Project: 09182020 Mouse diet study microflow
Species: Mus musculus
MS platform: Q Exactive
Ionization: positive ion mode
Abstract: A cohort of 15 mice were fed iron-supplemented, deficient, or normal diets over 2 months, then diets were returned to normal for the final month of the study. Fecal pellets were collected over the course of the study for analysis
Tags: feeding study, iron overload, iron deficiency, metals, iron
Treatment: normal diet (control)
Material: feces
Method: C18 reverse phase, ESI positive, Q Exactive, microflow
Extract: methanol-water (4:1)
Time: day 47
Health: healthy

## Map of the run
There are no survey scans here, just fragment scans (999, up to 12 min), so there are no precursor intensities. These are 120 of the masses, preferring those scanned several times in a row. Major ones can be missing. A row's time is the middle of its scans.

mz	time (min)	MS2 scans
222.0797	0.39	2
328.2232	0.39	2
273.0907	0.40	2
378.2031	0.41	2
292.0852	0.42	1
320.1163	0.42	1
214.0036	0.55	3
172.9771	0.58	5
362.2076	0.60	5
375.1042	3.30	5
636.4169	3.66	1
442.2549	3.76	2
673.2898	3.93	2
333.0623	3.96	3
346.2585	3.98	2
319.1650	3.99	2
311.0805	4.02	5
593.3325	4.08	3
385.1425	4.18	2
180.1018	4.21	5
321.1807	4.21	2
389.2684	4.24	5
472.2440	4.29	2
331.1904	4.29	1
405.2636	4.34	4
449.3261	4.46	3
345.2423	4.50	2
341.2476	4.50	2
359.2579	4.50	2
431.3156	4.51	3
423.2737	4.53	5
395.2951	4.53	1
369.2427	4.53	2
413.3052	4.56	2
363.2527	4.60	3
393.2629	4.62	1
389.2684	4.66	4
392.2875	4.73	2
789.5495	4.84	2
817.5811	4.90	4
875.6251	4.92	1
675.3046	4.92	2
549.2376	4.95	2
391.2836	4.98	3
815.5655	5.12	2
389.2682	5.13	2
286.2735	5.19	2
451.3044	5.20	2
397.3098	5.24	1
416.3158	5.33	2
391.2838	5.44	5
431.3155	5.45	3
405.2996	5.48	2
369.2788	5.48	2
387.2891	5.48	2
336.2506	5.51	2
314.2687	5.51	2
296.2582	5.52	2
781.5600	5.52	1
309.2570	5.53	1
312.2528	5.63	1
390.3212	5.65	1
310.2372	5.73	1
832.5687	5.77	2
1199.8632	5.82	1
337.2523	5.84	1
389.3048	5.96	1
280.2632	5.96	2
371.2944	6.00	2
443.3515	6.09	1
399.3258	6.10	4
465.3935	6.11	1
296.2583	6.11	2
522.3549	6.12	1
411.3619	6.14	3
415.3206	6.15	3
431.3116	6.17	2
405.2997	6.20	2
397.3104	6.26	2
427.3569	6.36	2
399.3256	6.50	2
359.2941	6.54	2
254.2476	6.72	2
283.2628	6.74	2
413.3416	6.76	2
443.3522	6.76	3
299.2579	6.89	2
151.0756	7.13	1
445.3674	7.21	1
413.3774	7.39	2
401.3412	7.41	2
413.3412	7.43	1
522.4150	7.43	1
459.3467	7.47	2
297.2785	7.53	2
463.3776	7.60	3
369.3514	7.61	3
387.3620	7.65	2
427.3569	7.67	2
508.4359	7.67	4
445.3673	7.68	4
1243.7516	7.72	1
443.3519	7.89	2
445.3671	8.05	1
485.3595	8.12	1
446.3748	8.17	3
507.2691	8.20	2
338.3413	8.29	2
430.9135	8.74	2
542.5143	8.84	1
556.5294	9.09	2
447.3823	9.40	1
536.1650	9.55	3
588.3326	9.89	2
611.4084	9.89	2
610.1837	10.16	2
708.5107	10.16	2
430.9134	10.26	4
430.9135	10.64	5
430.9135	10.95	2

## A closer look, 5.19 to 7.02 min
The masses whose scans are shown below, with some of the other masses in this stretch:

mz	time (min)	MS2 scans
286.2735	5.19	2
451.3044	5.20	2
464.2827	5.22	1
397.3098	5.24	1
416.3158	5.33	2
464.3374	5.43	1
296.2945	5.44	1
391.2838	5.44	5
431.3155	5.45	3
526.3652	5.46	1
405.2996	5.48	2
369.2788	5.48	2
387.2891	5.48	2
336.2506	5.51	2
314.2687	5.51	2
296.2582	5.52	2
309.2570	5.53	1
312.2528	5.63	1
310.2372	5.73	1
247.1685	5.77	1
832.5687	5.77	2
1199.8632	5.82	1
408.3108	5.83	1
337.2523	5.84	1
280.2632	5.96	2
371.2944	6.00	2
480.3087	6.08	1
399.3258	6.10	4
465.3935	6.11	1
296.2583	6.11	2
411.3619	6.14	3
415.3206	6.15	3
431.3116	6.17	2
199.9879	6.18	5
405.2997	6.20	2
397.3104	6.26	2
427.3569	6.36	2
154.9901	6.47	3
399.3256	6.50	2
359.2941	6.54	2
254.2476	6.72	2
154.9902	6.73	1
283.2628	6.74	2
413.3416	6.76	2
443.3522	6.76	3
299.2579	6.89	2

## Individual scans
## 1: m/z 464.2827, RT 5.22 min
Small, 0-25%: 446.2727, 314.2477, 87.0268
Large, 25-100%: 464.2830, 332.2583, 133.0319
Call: Best ion formula, uncertain: C26H42NO4S+.
Peak formulas, by exact mass:
  87.0268: C4H7S+
  133.0319: C5H9O2S+
  314.2477: C21H32NO+ (C5H10O3S lost)
  332.2583: C21H34NO2+ (C5H8O2S lost)
  446.2727: C26H40NO3S+ (H2O lost)
  464.2830: precursor

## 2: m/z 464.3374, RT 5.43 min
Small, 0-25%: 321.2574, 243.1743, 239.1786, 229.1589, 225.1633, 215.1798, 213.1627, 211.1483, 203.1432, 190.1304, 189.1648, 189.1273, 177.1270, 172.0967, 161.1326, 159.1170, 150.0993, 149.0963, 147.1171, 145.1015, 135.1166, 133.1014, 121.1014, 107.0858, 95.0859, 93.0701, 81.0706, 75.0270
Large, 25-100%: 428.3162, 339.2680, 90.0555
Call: Level 2: Ala-DCA | C27H45NO5 | [M+H]+ | CC(NC(=O)CCC(C)C1CCC2C3CCC4CC(O)CCC4(C)C3CC(O)C12C)C(=O)O Ambiguous: Ala-HDCA (CC(NC(=O)CCC(C)C1CCC2C3CC(O)C4CC(O)CCC4(C)C3CCC12C)C(=O)O) fits too.
Peak formulas, by exact mass:
  81.0706: C6H9+
  90.0555: C3H8NO2+
  93.0701: C7H9+
  95.0859: C7H11+
  107.0858: C8H11+
  133.1014: C10H13+
  145.1015: C11H13+
  147.1171: C11H15+
  159.1170: C12H15+
  161.1326: C12H17+
  172.0967: C8H14NO3+
  177.1270: C12H17O+
  189.1648: C14H21+
  203.1432: C14H19O+
  211.1483: C16H19+
  215.1798: C16H23+
  225.1633: C17H21+
  229.1589: C16H21O+
  243.1743: C17H23O+
  321.2574: C24H33+
  339.2680: C24H35O+
  428.3162: C27H42NO3+ (2 H2O lost)

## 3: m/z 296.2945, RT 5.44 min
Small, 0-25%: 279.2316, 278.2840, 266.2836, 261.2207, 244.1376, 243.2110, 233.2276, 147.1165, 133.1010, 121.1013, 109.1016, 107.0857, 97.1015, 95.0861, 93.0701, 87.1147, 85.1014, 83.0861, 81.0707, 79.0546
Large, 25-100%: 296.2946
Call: Composition C19H38NO+; not identified further.
Peak formulas, by exact mass:
  79.0546: C6H7+
  81.0707: C6H9+
  83.0861: C6H11+
  85.1014: C6H13+
  93.0701: C7H9+
  95.0861: C7H11+
  97.1015: C7H13+ (C12H25NO lost)
  107.0857: C8H11+
  109.1016: C8H13+ (C11H25NO lost)
  133.1010: C10H13+
  147.1165: C11H15+
  233.2276: C17H29+
  266.2836: C18H36N+ (CH2O lost)
  278.2840: C19H36N+ (H2O lost)
  296.2946: precursor

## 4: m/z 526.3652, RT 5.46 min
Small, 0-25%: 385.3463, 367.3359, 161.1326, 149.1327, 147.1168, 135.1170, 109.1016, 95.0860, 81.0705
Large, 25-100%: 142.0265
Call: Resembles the [M+H]+ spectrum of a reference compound (CC(C)CCCC(C)C1CCC2C3CC=C4CC(OP(=O)(O)OCCN)CCC4(C)C3CCC12C, m/z 510.3707); the precursor differs by +O. 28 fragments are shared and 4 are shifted. Formula C29H52NO5P, [M+H]+. Reads as an extra oxygen (hydroxylated or oxidized form). The formula is firmer than the structure.
Peak formulas, by exact mass:
  81.0705: C6H9+
  95.0860: C7H11+
  109.1016: C8H13+
  142.0265: C2H9NO4P+
  147.1168: C11H15+
  149.1327: C11H17+
  161.1326: C12H17+
  385.3463: C27H45O+ (C2H8NO4P lost)

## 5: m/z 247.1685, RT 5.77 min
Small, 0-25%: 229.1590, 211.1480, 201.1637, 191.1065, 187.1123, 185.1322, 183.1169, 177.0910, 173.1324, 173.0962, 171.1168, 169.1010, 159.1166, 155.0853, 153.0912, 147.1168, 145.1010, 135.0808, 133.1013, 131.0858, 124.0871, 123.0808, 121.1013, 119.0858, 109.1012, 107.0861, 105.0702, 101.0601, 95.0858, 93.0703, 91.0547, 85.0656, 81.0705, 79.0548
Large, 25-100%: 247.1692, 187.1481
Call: Composition C16H23O2+; not identified further. May be an in-source fragment.
Peak formulas, by exact mass:
  79.0548: C6H7+ (C10H16O2 lost)
  81.0705: C6H9+ (C10H14O2 lost)
  85.0656: C5H9O+ (C11H14O lost)
  91.0547: C7H7+ (C9H16O2 lost)
  93.0703: C7H9+ (C9H14O2 lost)
  95.0858: C7H11+ (C9H12O2 lost)
  101.0601: C5H9O2+ (C11H14 lost)
  105.0702: C8H9+ (C8H14O2 lost)
  107.0861: C8H11+ (C8H12O2 lost)
  109.1012: C8H13+ (C8H10O2 lost)
  119.0858: C9H11+ (C7H12O2 lost)
  123.0808: C8H11O+ (C8H12O lost)
  131.0858: C10H11+ (C6H12O2 lost)
  133.1013: C10H13+ (C6H10O2 lost)
  135.0808: C9H11O+ (C7H12O lost)
  145.1010: C11H13+ (C5H10O2 lost)
  147.1168: C11H15+ (C5H8O2 lost)
  153.0912: C9H13O2+ (C7H10 lost)
  159.1166: C12H15+ (C4H8O2 lost)
  169.1010: C13H13+
  171.1168: C13H15+ (C3H8O2 lost)
  173.0962: C12H13O+ (C4H10O lost)
  173.1324: C13H17+ (C3H6O2 lost)
  177.0910: C11H13O2+ (C5H10 lost)
  183.1169: C14H15+
  185.1322: C14H17+ (C2H6O2 lost)
  187.1123: C13H15O+ (C3H8O lost)
  187.1481: C14H19+ (C2H4O2 lost)
  191.1065: C12H15O2+ (C4H8 lost)
  201.1637: C15H21+ (CH2O2 lost)
  211.1480: C16H19+ (2 H2O lost)
  229.1590: C16H21O+ (H2O lost)
  247.1692: precursor

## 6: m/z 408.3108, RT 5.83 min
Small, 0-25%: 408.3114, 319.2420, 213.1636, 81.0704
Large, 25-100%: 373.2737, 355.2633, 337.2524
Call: Composition C24H42NO4+; not identified further.
Peak formulas, by exact mass:
  81.0704: C6H9+
  213.1636: C16H21+
  319.2420: C24H31+
  337.2524: C24H33O+
  355.2633: C24H35O2+ (2 H2O + NH3 lost)
  373.2737: C24H37O3+ (H2O + NH3 lost)
  408.3114: precursor

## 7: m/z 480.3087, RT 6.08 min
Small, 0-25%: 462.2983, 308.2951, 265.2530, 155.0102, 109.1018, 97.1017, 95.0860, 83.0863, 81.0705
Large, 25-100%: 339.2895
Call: Lipid: LPE 18:1 (C23H46NO7P, [M+H]+). The chain is known only by its carbons and double bonds.
Peak formulas, by exact mass:
  81.0705: C6H9+
  83.0863: C6H11+
  95.0860: C7H11+
  97.1017: C7H13+
  109.1018: C8H13+
  155.0102: C3H8O5P+
  265.2530: C18H33O+
  308.2951: C20H38NO+ (C3H9O6P lost)
  339.2895: C21H39O3+ (C2H8NO4P lost)
  462.2983: C23H45NO6P+ (H2O lost)

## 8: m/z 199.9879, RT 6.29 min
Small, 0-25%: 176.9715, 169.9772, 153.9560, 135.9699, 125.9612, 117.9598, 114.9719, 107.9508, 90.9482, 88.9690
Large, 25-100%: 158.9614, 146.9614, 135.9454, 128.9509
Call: Reads as inorganic or metal-containing ion.

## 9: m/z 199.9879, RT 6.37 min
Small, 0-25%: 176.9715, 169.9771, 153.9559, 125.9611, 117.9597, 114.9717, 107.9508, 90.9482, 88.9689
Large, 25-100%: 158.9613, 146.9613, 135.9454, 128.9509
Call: Reads as inorganic or metal-containing ion.

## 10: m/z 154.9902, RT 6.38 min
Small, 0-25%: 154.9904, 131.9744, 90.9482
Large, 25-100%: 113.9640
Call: Reads as inorganic or metal-containing ion.

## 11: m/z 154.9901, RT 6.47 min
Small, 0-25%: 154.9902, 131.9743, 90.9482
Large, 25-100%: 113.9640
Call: Reads as inorganic or metal-containing ion.

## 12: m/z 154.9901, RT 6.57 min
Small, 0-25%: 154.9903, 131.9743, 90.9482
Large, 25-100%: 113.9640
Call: Probably not a sample metabolite as such: iron adduct ion, FeC4H7N2O+.

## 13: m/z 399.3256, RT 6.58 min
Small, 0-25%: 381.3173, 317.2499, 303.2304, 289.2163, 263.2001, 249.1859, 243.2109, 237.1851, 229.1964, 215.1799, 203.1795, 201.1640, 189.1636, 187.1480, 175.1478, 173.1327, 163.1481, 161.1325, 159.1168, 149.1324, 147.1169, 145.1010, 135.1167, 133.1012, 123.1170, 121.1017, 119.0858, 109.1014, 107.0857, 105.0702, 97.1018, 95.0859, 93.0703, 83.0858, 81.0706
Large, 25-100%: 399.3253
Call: C27H43O2+; most likely C27H46O4 as [M+H-2H2O]+. No structure assigned.
Peak formulas, by exact mass:
  81.0706: C6H9+
  83.0858: C6H11+
  93.0703: C7H9+
  95.0859: C7H11+
  97.1018: C7H13+
  105.0702: C8H9+
  107.0857: C8H11+
  109.1014: C8H13+
  119.0858: C9H11+
  123.1170: C9H15+
  133.1012: C10H13+
  145.1010: C11H13+
  147.1169: C11H15+
  149.1324: C11H17+
  159.1168: C12H15+
  161.1325: C12H17+
  163.1481: C12H19+
  173.1327: C13H17+
  175.1478: C13H19+
  187.1480: C14H19+
  189.1636: C14H21+
  201.1640: C15H21+ (C12H22O2 lost)
  203.1795: C15H23+ (C12H20O2 lost)
  215.1799: C16H23+ (C11H20O2 lost)
  237.1851: C15H25O2+ (C12H18 lost)
  243.2109: C18H27+ (C9H16O2 lost)
  249.1859: C16H25O2+ (C11H18 lost)
  263.2001: C17H27O2+ (C10H16 lost)
  289.2163: C19H29O2+ (C8H14 lost)
  399.3253: precursor
Possible structures (probability):
  3beta,7beta-Dihydroxy-5beta-cholestan-26-oic acid, CC(CCCC(C)C1CCC2C3C(O)CC4CC(O)CCC4(C)C3CCC12C)C(=O)O as [M+H-2H2O]+ 0.21
  3-hydroxy-5-cholestenoic acid, CC(CCCC(C)C1CCC2C3CC=C4CC(O)CCC4(C)C3CCC12C)C(=O)O as [M+H-H2O]+ 0.20
  other 0.59

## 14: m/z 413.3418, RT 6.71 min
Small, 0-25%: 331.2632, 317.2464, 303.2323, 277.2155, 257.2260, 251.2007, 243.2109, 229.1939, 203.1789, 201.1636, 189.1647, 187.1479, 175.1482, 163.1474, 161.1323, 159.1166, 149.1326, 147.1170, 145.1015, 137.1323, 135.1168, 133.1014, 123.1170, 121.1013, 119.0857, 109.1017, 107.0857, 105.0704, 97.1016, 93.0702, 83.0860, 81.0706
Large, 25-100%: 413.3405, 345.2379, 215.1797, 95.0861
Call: Composition C28H45O2+; not identified further. Likely class: Steroids and steroid derivatives.
Peak formulas, by exact mass:
  81.0706: C6H9+
  83.0860: C6H11+
  93.0702: C7H9+
  95.0861: C7H11+
  97.1016: C7H13+
  105.0704: C8H9+
  107.0857: C8H11+
  109.1017: C8H13+
  119.0857: C9H11+
  123.1170: C9H15+
  133.1014: C10H13+
  137.1323: C10H17+
  145.1015: C11H13+
  147.1170: C11H15+
  149.1326: C11H17+
  159.1166: C12H15+
  161.1323: C12H17+
  163.1474: C12H19+
  175.1482: C13H19+
  187.1479: C14H19+
  189.1647: C14H21+
  201.1636: C15H21+
  203.1789: C15H23+
  215.1797: C16H23+ (C12H22O2 lost)
  243.2109: C18H27+ (C10H18O2 lost)
  251.2007: C16H27O2+ (C12H18 lost)
  257.2260: C19H29+ (C9H16O2 lost)
  303.2323: C20H31O2+ (C8H14 lost)
  331.2632: C22H35O2+ (C6H10 lost)
  413.3405: precursor

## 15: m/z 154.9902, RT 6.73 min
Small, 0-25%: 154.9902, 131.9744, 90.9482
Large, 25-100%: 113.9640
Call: Reads as inorganic or metal-containing ion.

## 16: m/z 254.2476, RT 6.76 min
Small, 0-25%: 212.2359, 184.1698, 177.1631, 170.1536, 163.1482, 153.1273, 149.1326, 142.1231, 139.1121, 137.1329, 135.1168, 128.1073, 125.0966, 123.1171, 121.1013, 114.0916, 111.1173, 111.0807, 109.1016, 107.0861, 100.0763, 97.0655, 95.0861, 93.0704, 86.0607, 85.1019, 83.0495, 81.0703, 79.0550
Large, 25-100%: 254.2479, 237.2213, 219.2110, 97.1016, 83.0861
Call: C16H32NO+; most likely C16H31NO as [M+H]+. No structure assigned. Likely class: Fatty Acyls.
Peak formulas, by exact mass:
  79.0550: C6H7+
  81.0703: C6H9+ (C10H23NO lost)
  83.0495: C5H7O+ (C11H25N lost)
  83.0861: C6H11+ (C10H21NO lost)
  85.1019: C6H13+ (C10H19NO lost)
  86.0607: C4H8NO+ (C12H24 lost)
  93.0704: C7H9+
  95.0861: C7H11+ (C9H21NO lost)
  97.0655: C6H9O+ (C10H23N lost)
  97.1016: C7H13+ (C9H19NO lost)
  100.0763: C5H10NO+ (C11H22 lost)
  107.0861: C8H11+
  109.1016: C8H13+ (C8H19NO lost)
  111.0807: C7H11O+ (C9H21N lost)
  111.1173: C8H15+ (C8H17NO lost)
  114.0916: C6H12NO+ (C10H20 lost)
  123.1171: C9H15+ (C7H17NO lost)
  125.0966: C8H13O+ (C8H19N lost)
  128.1073: C7H14NO+ (C9H18 lost)
  137.1329: C10H17+ (C6H15NO lost)
  139.1121: C9H15O+ (C7H17N lost)
  142.1231: C8H16NO+ (C8H16 lost)
  153.1273: C10H17O+ (C6H15N lost)
  170.1536: C10H20NO+ (C6H12 lost)
  177.1631: C13H21+
  184.1698: C11H22NO+ (C5H10 lost)
  219.2110: C16H27+ (H2O + NH3 lost)
  237.2213: C16H29O+ (NH3 lost)
  254.2479: precursor

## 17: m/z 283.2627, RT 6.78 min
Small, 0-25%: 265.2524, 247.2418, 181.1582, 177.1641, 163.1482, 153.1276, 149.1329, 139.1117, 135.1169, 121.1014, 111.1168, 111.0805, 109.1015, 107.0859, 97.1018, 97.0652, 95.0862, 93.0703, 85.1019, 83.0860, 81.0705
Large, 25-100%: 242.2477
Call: Composition C18H35O2+; not identified further. Much of the strong signal is not assigned to this ion.

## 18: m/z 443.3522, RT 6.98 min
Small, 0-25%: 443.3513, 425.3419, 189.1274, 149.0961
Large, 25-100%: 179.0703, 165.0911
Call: Composition C29H47O3+; not identified further. Likely class: Prenol lipids. A better scan would help confirm this.
Peak formulas, by exact mass:
  149.0961: C10H13O+
  165.0911: C10H13O2+
  179.0703: C10H11O3+
  189.1274: C13H17O+
  425.3419: C29H45O2+ (H2O lost)
  443.3513: precursor

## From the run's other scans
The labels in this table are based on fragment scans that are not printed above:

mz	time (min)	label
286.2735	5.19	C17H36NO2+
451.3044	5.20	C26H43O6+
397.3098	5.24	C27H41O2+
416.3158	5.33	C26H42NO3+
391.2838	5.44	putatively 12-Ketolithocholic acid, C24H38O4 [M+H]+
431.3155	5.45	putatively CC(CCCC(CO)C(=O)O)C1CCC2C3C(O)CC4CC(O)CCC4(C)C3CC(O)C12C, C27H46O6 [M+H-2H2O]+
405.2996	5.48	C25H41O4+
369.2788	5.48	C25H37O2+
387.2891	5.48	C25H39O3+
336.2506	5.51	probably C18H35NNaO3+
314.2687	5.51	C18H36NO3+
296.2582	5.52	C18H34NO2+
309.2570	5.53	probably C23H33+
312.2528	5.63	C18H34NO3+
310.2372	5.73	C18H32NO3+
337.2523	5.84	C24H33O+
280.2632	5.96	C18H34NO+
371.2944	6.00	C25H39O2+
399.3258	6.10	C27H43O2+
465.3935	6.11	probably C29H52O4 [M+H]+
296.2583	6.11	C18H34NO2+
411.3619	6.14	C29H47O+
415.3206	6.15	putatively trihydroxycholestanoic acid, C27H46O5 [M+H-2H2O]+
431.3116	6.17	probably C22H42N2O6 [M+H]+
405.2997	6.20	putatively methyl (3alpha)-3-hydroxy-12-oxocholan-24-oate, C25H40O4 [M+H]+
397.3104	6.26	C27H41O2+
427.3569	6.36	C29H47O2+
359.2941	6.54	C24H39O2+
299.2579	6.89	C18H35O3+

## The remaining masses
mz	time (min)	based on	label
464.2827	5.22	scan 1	tentatively C26H42NO4S+
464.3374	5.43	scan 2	putatively Ala-DCA or an isomer, C27H45NO5 [M+H]+
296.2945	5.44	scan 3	C19H38NO+
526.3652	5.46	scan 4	probably C29H52NO5P [M+H]+
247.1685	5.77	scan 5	C16H23O2+
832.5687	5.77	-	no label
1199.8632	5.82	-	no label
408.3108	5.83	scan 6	C24H42NO4+
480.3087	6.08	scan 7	LPE 18:1, C23H46NO7P [M+H]+
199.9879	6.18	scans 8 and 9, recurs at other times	probably an inorganic or metal-containing ion (perhaps background, or a peak's tail)
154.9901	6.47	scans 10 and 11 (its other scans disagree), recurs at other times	probably an inorganic or metal-containing ion (perhaps background, or a peak's tail)
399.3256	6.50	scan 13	probably C27H46O4 [M+H-2H2O]+
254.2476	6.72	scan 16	probably C16H31NO [M+H]+
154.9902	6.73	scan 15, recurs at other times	probably an inorganic or metal-containing ion (perhaps background, or a peak's tail)
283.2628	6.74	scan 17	probably C18H35O2+ (the spectrum may be mixed)
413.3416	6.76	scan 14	C28H45O2+
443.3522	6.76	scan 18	probably C29H47O3+